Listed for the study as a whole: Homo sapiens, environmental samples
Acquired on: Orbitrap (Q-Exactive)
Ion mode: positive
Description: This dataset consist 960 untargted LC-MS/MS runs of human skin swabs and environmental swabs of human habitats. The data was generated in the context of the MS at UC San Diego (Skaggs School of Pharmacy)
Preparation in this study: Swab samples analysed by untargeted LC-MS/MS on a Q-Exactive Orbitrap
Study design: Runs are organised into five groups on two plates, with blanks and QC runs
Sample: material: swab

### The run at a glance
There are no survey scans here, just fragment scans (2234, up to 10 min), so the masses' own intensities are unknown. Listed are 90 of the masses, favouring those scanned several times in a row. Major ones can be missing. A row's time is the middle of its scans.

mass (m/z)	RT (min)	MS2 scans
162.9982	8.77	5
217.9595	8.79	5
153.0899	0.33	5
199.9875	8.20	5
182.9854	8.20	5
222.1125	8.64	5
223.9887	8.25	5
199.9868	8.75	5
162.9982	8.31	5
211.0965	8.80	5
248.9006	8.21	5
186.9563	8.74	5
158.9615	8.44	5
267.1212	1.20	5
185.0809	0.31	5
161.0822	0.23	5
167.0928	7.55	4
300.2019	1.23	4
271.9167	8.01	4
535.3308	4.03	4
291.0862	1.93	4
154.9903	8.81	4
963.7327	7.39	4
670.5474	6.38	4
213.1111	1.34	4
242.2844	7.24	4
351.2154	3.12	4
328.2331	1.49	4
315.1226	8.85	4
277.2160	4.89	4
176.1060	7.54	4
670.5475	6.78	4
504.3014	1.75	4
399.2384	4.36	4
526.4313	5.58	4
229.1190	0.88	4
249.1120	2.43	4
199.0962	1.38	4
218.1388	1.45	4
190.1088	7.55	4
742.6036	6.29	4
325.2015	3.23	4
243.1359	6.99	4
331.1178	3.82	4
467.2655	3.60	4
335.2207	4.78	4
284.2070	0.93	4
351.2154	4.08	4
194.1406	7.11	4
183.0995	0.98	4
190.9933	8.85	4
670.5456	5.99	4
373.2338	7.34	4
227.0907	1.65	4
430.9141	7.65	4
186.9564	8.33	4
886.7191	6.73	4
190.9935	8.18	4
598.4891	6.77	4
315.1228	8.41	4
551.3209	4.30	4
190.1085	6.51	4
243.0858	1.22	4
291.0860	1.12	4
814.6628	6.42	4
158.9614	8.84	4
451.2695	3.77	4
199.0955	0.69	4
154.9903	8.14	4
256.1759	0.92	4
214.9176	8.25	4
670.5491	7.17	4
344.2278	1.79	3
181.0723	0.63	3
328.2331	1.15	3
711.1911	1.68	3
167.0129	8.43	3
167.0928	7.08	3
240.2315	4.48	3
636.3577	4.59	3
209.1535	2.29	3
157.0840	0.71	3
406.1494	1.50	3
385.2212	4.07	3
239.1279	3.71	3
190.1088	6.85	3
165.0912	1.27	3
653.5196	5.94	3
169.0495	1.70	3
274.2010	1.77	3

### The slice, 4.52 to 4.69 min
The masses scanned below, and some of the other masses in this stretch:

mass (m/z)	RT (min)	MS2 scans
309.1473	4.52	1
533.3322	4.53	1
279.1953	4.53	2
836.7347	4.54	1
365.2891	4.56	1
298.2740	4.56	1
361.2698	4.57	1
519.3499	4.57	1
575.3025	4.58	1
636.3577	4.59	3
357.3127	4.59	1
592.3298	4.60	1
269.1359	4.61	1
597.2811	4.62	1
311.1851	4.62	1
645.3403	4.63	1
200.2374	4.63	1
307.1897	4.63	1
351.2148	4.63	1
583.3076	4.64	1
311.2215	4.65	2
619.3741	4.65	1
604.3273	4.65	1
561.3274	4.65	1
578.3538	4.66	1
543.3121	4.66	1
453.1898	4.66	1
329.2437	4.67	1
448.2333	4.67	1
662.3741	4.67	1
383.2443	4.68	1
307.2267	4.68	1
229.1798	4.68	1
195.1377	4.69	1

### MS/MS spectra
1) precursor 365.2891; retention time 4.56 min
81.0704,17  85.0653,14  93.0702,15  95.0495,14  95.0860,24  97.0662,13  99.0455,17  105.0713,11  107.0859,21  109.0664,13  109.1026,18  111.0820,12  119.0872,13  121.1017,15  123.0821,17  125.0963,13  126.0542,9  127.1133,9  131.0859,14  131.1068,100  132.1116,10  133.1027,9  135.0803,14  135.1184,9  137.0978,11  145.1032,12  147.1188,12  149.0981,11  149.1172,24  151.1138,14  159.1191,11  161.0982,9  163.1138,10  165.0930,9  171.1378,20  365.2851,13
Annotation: Ranked ion formulas (unconfirmed): C19H41O6+ 0.66. Top candidate: [M+H]+ of C19H40O6. Assuming C19H41O6+: fragments: 171.1378 C10H19O2+, 149.1172 C7H17O3+, 135.0803 C9H11O+, 131.1068 C7H15O2+, 131.0859 C10H11+, 125.0963 C8H13O+, 121.1017 C9H13+, 107.0859 C8H11+, 95.0860 C7H11+, 95.0495 C6H7O+, 93.0702 C7H9+, 85.0653 C5H9O+, 81.0704 C6H9+.

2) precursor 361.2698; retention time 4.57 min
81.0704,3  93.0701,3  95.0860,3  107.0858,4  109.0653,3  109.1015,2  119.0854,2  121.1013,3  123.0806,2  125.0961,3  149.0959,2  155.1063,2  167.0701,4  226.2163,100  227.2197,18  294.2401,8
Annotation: Best ion formula, uncertain: C18H37N2O5+. A better scan would help confirm this. Confidence 0.71.
Assigned peaks: 226.2163 C14H28NO+
Chance of each structure for C18H36N2O5 [M+H]+: CCCCCCCCCCCC(=O)NCCN(CC(=O)O)C(O)CO, p=28%; other, p=72%

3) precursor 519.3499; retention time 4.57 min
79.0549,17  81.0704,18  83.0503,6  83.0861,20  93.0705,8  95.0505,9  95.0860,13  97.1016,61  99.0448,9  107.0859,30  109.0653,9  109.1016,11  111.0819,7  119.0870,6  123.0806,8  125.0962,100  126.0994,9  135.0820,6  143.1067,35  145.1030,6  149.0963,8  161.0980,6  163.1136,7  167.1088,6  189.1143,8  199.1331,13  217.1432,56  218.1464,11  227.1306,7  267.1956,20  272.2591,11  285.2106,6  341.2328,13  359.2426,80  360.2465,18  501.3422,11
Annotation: Best ion formula, uncertain: C27H51O9+.
Assigned peaks: 79.0549 C6H7+; 81.0704 C6H9+; 83.0861 C6H11+; 93.0705 C7H9+; 95.0860 C7H11+; 97.1016 C7H13+; 99.0448 C5H7O2+; 107.0859 C8H11+; 109.0653 C7H9O+; 109.1016 C8H13+; 123.0806 C8H11O+; 125.0962 C8H13O+; 143.1067 C8H15O2+; 149.0963 C10H13O+; 199.1331 C11H19O3+; 217.1432 C11H21O4+; 267.1956 C16H27O3+; 341.2328 C19H33O5+; 359.2426 C19H35O6+; 501.3422 C27H49O8+ (loss of H2O)

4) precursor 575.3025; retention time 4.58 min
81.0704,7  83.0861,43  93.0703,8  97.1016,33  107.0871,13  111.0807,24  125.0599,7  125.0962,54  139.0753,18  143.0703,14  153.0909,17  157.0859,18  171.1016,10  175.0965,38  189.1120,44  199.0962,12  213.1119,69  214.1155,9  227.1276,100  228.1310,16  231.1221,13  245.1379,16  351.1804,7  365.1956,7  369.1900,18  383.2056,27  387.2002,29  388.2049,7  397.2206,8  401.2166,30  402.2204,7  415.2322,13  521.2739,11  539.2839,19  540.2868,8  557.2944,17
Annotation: Best ion formula, uncertain: C28H47O12+.
Assigned peaks: 81.0704 C6H9+; 83.0861 C6H11+; 93.0703 C7H9+; 97.1016 C7H13+; 111.0807 C7H11O+; 125.0599 C7H9O2+; 125.0962 C8H13O+; 139.0753 C8H11O2+; 143.0703 C7H11O3+; 153.0909 C9H13O2+; 157.0859 C8H13O3+; 171.1016 C9H15O3+; 175.0965 C8H15O4+; 189.1120 C9H17O4+; 199.0962 C10H15O4+; 213.1119 C11H17O4+; 227.1276 C12H19O4+; 231.1221 C11H19O5+; 245.1379 C12H21O5+; 351.1804 C19H27O6+; 365.1956 C20H29O6+; 369.1900 C19H29O7+; 383.2056 C20H31O7+; 387.2002 C19H31O8+; 397.2206 C21H33O7+; 401.2166 C20H33O8+; 415.2322 C21H35O8+; 521.2739 C28H41O9+ (loss of 3 H2O); 539.2839 C28H43O10+ (loss of 2 H2O); 557.2944 C28H45O11+ (loss of H2O)

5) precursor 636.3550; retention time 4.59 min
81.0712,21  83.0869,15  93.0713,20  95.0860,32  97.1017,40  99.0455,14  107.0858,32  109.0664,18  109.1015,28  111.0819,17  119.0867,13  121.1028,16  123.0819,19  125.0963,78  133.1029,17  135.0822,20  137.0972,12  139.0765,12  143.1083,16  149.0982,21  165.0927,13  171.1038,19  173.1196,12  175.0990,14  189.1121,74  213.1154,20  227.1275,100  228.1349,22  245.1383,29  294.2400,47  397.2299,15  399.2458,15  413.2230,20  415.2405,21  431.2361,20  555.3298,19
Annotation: Best ion formula, uncertain: C30H54NO13+. Confidence 0.81.
Assigned peaks: 95.0860 C7H11+; 97.1017 C7H13+; 107.0858 C8H11+; 109.1015 C8H13+; 125.0963 C8H13O+; 171.1038 C12H13N+•; 173.1196 C12H15N+•; 175.0990 C11H13NO+•; 189.1121 C9H17O4+; 213.1154 C14H15NO+•; 227.1275 C12H19O4+; 245.1383 C12H21O5+

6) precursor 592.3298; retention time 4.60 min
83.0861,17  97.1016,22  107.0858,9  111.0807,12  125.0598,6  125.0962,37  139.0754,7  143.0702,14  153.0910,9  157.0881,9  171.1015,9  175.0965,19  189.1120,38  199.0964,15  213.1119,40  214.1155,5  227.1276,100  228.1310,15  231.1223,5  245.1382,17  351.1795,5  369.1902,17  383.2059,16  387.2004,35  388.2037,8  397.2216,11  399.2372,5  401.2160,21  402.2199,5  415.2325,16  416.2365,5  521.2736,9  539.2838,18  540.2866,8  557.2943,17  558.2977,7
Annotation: Best ion formula, uncertain: C28H50NO12+.
Assigned peaks: 83.0861 C6H11+; 97.1016 C7H13+; 107.0858 C8H11+; 111.0807 C7H11O+; 125.0598 C7H9O2+; 125.0962 C8H13O+; 139.0754 C8H11O2+; 143.0702 C7H11O3+; 153.0910 C9H13O2+; 171.1015 C9H15O3+; 175.0965 C8H15O4+; 189.1120 C9H17O4+; 199.0964 C10H15O4+; 213.1119 C11H17O4+; 227.1276 C12H19O4+; 231.1223 C11H19O5+; 245.1382 C12H21O5+; 369.1902 C19H29O7+; 383.2059 C20H31O7+; 387.2004 C19H31O8+; 397.2216 C21H33O7+; 399.2372 C21H35O7+; 401.2160 C20H33O8+; 415.2325 C21H35O8+; 521.2736 C28H41O9+; 539.2838 C28H43O10+ (loss of 2 H2O + NH3); 557.2943 C28H45O11+ (loss of H2O + NH3)

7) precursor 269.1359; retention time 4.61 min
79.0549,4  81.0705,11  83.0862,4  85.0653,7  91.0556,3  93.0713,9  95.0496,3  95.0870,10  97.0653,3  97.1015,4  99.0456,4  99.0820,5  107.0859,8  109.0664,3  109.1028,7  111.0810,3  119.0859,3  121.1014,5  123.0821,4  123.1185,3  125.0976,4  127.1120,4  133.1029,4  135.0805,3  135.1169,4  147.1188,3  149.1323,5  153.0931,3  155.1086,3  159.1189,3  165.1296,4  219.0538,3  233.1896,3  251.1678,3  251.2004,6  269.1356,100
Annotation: Best ion formula, uncertain: C12H22NaO5+.

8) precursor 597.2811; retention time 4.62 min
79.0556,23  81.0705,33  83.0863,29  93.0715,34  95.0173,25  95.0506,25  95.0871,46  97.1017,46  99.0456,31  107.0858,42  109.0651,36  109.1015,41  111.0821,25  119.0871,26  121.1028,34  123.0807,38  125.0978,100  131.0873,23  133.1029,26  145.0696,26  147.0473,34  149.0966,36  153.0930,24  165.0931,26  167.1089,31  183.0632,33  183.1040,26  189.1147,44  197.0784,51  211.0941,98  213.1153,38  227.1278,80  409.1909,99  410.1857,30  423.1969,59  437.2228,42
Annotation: Small ions: 149.0966 C10H13O+, 123.0807 C8H11O+, 109.1015 C8H13+, 109.0651 C7H9O+, 107.0858 C8H11+, 97.1017 C7H13+, 83.0863 C6H11+, 81.0705 C6H9+.

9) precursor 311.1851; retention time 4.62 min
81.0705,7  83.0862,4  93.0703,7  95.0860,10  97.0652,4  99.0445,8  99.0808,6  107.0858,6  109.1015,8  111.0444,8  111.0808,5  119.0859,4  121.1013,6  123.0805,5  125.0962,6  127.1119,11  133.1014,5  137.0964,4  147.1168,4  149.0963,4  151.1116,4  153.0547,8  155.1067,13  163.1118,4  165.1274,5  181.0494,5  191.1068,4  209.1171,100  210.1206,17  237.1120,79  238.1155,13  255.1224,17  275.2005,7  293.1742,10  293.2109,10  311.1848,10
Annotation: Ion C17H27O5+, likely [M+H]+ of C17H26O5; structure open. Confidence 0.89.
Assigned peaks: 81.0705 C6H9+; 83.0862 C6H11+; 93.0703 C7H9+; 95.0860 C7H11+; 99.0445 C5H7O2+; 99.0808 C6H11O+; 107.0858 C8H11+; 109.1015 C8H13+; 111.0444 C6H7O2+; 111.0808 C7H11O+; 119.0859 C9H11+; 121.1013 C9H13+; 123.0805 C8H11O+; 125.0962 C8H13O+; 127.1119 C8H15O+; 133.1014 C10H13+; 151.1116 C10H15O+; 153.0547 C8H9O3+; 155.1067 C9H15O2+; 163.1118 C11H15O+; 165.1274 C11H17O+; 181.0494 C9H9O4+; 191.1068 C12H15O2+; 209.1171 C12H17O3+; 237.1120 C13H17O4+ (loss of C4H10O); 255.1224 C13H19O5+ (loss of C4H8); 293.1742 C17H25O4+ (loss of H2O); 311.1848 C17H27O5+ (precursor)

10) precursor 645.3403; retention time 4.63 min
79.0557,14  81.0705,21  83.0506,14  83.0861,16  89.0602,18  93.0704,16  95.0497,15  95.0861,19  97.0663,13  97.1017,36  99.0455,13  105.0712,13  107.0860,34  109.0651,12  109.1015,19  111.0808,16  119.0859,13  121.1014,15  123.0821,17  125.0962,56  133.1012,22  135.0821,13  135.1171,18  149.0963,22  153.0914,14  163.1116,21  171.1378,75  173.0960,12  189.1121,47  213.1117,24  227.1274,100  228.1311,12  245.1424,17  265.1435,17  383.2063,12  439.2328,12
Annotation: Small ions: 153.0914 C9H13O2+, 149.0963 C10H13O+, 135.1171 C10H15+, 133.1012 C10H13+, 125.0962 C8H13O+, 121.1014 C9H13+, 119.0859 C9H11+, 111.0808 C7H11O+, 109.1015 C8H13+, 109.0651 C7H9O+, 107.0860 C8H11+, 97.1017 C7H13+, 95.0861 C7H11+, 95.0497 C6H7O+, 93.0704 C7H9+, 89.0602 C4H9O2+, 83.0861 C6H11+, 81.0705 C6H9+. Often a marker: 89.0602 (polyethylene glycol unit); isomers are possible. Ranked ion formulas (unconfirmed): C39H49O8+ 0.12.

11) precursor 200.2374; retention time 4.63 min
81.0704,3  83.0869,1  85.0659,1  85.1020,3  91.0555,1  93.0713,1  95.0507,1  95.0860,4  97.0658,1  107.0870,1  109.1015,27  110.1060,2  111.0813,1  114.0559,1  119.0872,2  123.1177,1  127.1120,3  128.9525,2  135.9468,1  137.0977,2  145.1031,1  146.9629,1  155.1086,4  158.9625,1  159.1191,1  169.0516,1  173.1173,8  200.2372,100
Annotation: Best ion formula, uncertain: C13H30N+.

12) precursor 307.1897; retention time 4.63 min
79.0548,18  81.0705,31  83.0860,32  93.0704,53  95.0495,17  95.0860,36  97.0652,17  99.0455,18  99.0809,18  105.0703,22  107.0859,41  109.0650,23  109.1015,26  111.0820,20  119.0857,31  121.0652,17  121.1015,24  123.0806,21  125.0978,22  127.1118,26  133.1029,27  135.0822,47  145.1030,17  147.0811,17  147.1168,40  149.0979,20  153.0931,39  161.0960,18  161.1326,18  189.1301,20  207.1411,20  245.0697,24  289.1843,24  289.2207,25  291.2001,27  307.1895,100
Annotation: Ion formula C18H27O4+; adduct and structure open. A better scan would help confirm this. Confidence 0.90.
Assigned peaks: 79.0548 C6H7+; 81.0705 C6H9+; 83.0860 C6H11+; 93.0704 C7H9+; 95.0495 C6H7O+; 95.0860 C7H11+; 97.0652 C6H9O+; 99.0809 C6H11O+; 105.0703 C8H9+; 107.0859 C8H11+; 109.0650 C7H9O+; 109.1015 C8H13+; 119.0857 C9H11+; 121.0652 C8H9O+; 121.1015 C9H13+; 123.0806 C8H11O+; 127.1118 C8H15O+; 147.0811 C10H11O+; 147.1168 C11H15+; 161.0960 C11H13O+; 161.1326 C12H17+; 307.1895 C18H27O4+ (precursor)

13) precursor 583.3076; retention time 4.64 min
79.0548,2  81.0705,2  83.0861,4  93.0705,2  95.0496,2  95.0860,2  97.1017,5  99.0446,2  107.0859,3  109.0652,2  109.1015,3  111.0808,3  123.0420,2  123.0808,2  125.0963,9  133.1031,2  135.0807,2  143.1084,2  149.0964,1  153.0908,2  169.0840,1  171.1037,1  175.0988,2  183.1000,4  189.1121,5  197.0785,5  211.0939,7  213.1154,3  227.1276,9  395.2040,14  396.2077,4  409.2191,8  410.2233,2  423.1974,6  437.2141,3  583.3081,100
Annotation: Best ion formula, uncertain: C28H48NaO11+. Confidence 0.57.
Assigned peaks: 79.0548 C6H7+; 81.0705 C6H9+; 83.0861 C6H11+; 93.0705 C7H9+; 95.0496 C6H7O+; 95.0860 C7H11+; 97.1017 C7H13+; 99.0446 C5H7O2+; 107.0859 C8H11+; 109.0652 C7H9O+; 109.1015 C8H13+; 111.0808 C7H11O+; 123.0420 C5H8NaO2+; 123.0808 C8H11O+; 125.0963 C8H13O+; 135.0807 C9H11O+; 149.0964 C10H13O+; 153.0908 C9H13O2+; 169.0840 C7H14NaO3+; 183.1000 C8H16NaO3+; 189.1121 C9H17O4+; 197.0785 C8H14NaO4+; 211.0939 C9H16NaO4+; 227.1276 C12H19O4+; 395.2040 C19H32NaO7+; 409.2191 C20H34NaO7+; 423.1974 C20H32NaO8+; 437.2141 C21H34NaO8+; 583.3081 C28H48NaO11+ (precursor)

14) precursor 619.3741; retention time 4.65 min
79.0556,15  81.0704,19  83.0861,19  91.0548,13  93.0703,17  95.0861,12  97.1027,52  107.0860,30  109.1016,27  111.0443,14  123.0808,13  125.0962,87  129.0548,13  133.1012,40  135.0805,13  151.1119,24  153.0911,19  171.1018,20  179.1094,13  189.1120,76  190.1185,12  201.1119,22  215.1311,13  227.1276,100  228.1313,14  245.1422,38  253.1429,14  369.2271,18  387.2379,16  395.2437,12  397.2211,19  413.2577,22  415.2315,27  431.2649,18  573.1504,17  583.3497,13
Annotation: Small ions: 171.1018 C9H15O3+, 151.1119 C10H15O+, 135.0805 C9H11O+, 133.1012 C10H13+, 129.0548 C6H9O3+, 125.0962 C8H13O+, 123.0808 C8H11O+, 111.0443 C6H7O2+, 109.1016 C8H13+, 107.0860 C8H11+, 95.0861 C7H11+, 93.0703 C7H9+, 91.0548 C7H7+, 83.0861 C6H11+, 81.0704 C6H9+. Ranked ion formulas (unconfirmed): C37H51N2O6+ 0.10.

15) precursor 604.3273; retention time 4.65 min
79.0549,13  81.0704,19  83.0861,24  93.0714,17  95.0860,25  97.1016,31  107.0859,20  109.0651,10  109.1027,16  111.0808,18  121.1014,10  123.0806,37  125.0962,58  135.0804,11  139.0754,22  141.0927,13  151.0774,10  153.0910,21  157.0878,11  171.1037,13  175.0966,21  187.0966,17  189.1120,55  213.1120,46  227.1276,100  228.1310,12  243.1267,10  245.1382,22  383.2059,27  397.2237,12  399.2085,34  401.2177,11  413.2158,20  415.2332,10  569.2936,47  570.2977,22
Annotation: Small ions: 135.0804 C9H11O+, 125.0962 C8H13O+, 123.0806 C8H11O+, 121.1014 C9H13+, 111.0808 C7H11O+, 109.0651 C7H9O+, 107.0859 C8H11+, 97.1016 C7H13+, 95.0860 C7H11+, 83.0861 C6H11+, 81.0704 C6H9+, 79.0549 C6H7+. Ranked ion formulas (unconfirmed): C31H51NNaO7S+ 0.19.

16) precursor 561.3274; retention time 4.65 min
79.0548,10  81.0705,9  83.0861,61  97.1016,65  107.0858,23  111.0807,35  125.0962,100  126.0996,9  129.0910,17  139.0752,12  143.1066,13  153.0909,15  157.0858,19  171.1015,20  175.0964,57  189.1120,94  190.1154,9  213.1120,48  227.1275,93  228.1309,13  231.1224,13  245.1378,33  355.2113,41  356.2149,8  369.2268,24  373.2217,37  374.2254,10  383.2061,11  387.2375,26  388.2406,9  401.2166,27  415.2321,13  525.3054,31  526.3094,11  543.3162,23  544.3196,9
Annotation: Best ion formula, uncertain: C28H49O11+.
Assigned peaks: 79.0548 C6H7+; 81.0705 C6H9+; 83.0861 C6H11+; 97.1016 C7H13+; 107.0858 C8H11+; 111.0807 C7H11O+; 125.0962 C8H13O+; 129.0910 C7H13O2+; 139.0752 C8H11O2+; 143.1066 C8H15O2+; 153.0909 C9H13O2+; 157.0858 C8H13O3+; 171.1015 C9H15O3+; 175.0964 C8H15O4+; 189.1120 C9H17O4+; 213.1120 C11H17O4+; 227.1275 C12H19O4+; 231.1224 C11H19O5+; 245.1378 C12H21O5+; 355.2113 C19H31O6+; 369.2268 C20H33O6+; 373.2217 C19H33O7+; 383.2061 C20H31O7+; 387.2375 C20H35O7+; 401.2166 C20H33O8+; 415.2321 C21H35O8+; 525.3054 C28H45O9+ (loss of 2 H2O); 543.3162 C28H47O10+ (loss of H2O)

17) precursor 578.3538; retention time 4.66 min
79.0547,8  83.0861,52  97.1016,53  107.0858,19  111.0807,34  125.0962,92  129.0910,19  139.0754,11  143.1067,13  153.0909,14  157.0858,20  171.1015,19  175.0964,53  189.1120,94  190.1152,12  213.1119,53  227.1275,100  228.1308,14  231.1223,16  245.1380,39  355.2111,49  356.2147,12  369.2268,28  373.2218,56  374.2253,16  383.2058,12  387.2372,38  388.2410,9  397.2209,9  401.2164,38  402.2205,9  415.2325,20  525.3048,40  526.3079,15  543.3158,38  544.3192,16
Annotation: Best ion formula, uncertain: C28H52NO11+.
Assigned peaks: 79.0547 C6H7+; 83.0861 C6H11+; 97.1016 C7H13+; 107.0858 C8H11+; 111.0807 C7H11O+; 125.0962 C8H13O+; 129.0910 C7H13O2+; 139.0754 C8H11O2+; 143.1067 C8H15O2+; 153.0909 C9H13O2+; 157.0858 C8H13O3+; 171.1015 C9H15O3+; 175.0964 C8H15O4+; 189.1120 C9H17O4+; 213.1119 C11H17O4+; 227.1275 C12H19O4+; 231.1223 C11H19O5+; 245.1380 C12H21O5+; 355.2111 C19H31O6+; 369.2268 C20H33O6+; 373.2218 C19H33O7+; 387.2372 C20H35O7+; 401.2164 C20H33O8+; 415.2325 C21H35O8+; 525.3048 C28H45O9+ (loss of 2 H2O + NH3); 543.3158 C28H47O10+ (loss of H2O + NH3)

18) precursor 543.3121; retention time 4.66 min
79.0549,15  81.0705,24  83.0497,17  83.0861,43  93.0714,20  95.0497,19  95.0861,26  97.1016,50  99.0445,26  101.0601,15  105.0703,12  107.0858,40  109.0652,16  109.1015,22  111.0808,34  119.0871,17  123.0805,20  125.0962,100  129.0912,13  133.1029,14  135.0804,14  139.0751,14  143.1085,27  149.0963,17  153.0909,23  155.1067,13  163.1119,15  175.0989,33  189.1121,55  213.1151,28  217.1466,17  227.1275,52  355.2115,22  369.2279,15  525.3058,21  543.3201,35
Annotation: Small ions: 163.1119 C11H15O+, 155.1067 C9H15O2+, 149.0963 C10H13O+, 135.0804 C9H11O+, 129.0912 C7H13O2+, 125.0962 C8H13O+, 123.0805 C8H11O+, 111.0808 C7H11O+, 109.1015 C8H13+, 109.0652 C7H9O+, 107.0858 C8H11+, 105.0703 C8H9+, 101.0601 C5H9O2+, 99.0445 C5H7O2+, 97.1016 C7H13+, 95.0861 C7H11+, 95.0497 C6H7O+, 83.0861 C6H11+, 83.0497 C5H7O+, 81.0705 C6H9+, 79.0549 C6H7+.

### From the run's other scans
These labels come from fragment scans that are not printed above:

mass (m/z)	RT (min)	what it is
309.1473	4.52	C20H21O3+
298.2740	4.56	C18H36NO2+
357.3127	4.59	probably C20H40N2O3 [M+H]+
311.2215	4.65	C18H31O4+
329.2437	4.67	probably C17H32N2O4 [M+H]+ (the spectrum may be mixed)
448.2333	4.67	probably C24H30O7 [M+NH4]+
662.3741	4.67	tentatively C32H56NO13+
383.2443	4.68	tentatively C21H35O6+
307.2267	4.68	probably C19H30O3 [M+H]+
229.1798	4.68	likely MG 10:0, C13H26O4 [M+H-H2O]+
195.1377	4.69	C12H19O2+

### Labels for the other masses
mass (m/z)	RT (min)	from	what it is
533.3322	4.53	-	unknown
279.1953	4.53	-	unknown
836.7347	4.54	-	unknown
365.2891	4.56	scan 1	unknown
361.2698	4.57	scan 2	tentatively C18H37N2O5+
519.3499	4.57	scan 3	tentatively C27H51O9+
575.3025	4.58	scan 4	tentatively C28H47O12+
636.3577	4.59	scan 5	tentatively C30H54NO13+
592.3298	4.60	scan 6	tentatively C28H50NO12+
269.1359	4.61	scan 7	tentatively C12H22NaO5+
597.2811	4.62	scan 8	unknown
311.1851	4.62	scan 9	probably C17H26O5 [M+H]+
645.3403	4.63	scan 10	unknown
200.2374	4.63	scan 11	tentatively C13H30N+
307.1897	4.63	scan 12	probably C18H27O4+
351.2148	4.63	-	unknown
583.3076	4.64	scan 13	tentatively C28H48NaO11+
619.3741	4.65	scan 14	unknown
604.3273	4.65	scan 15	unknown
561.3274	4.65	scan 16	tentatively C28H49O11+
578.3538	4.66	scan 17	tentatively C28H52NO11+
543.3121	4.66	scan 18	unknown
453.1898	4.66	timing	probably [M+Na]+ of the molecule that gives 448.2333 (C24H30O7)

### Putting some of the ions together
- At 4.67 min, 2 masses probably come from one molecule, C24H30O7: 448.2333 [M+NH4]+ and 453.1898 [M+Na]+.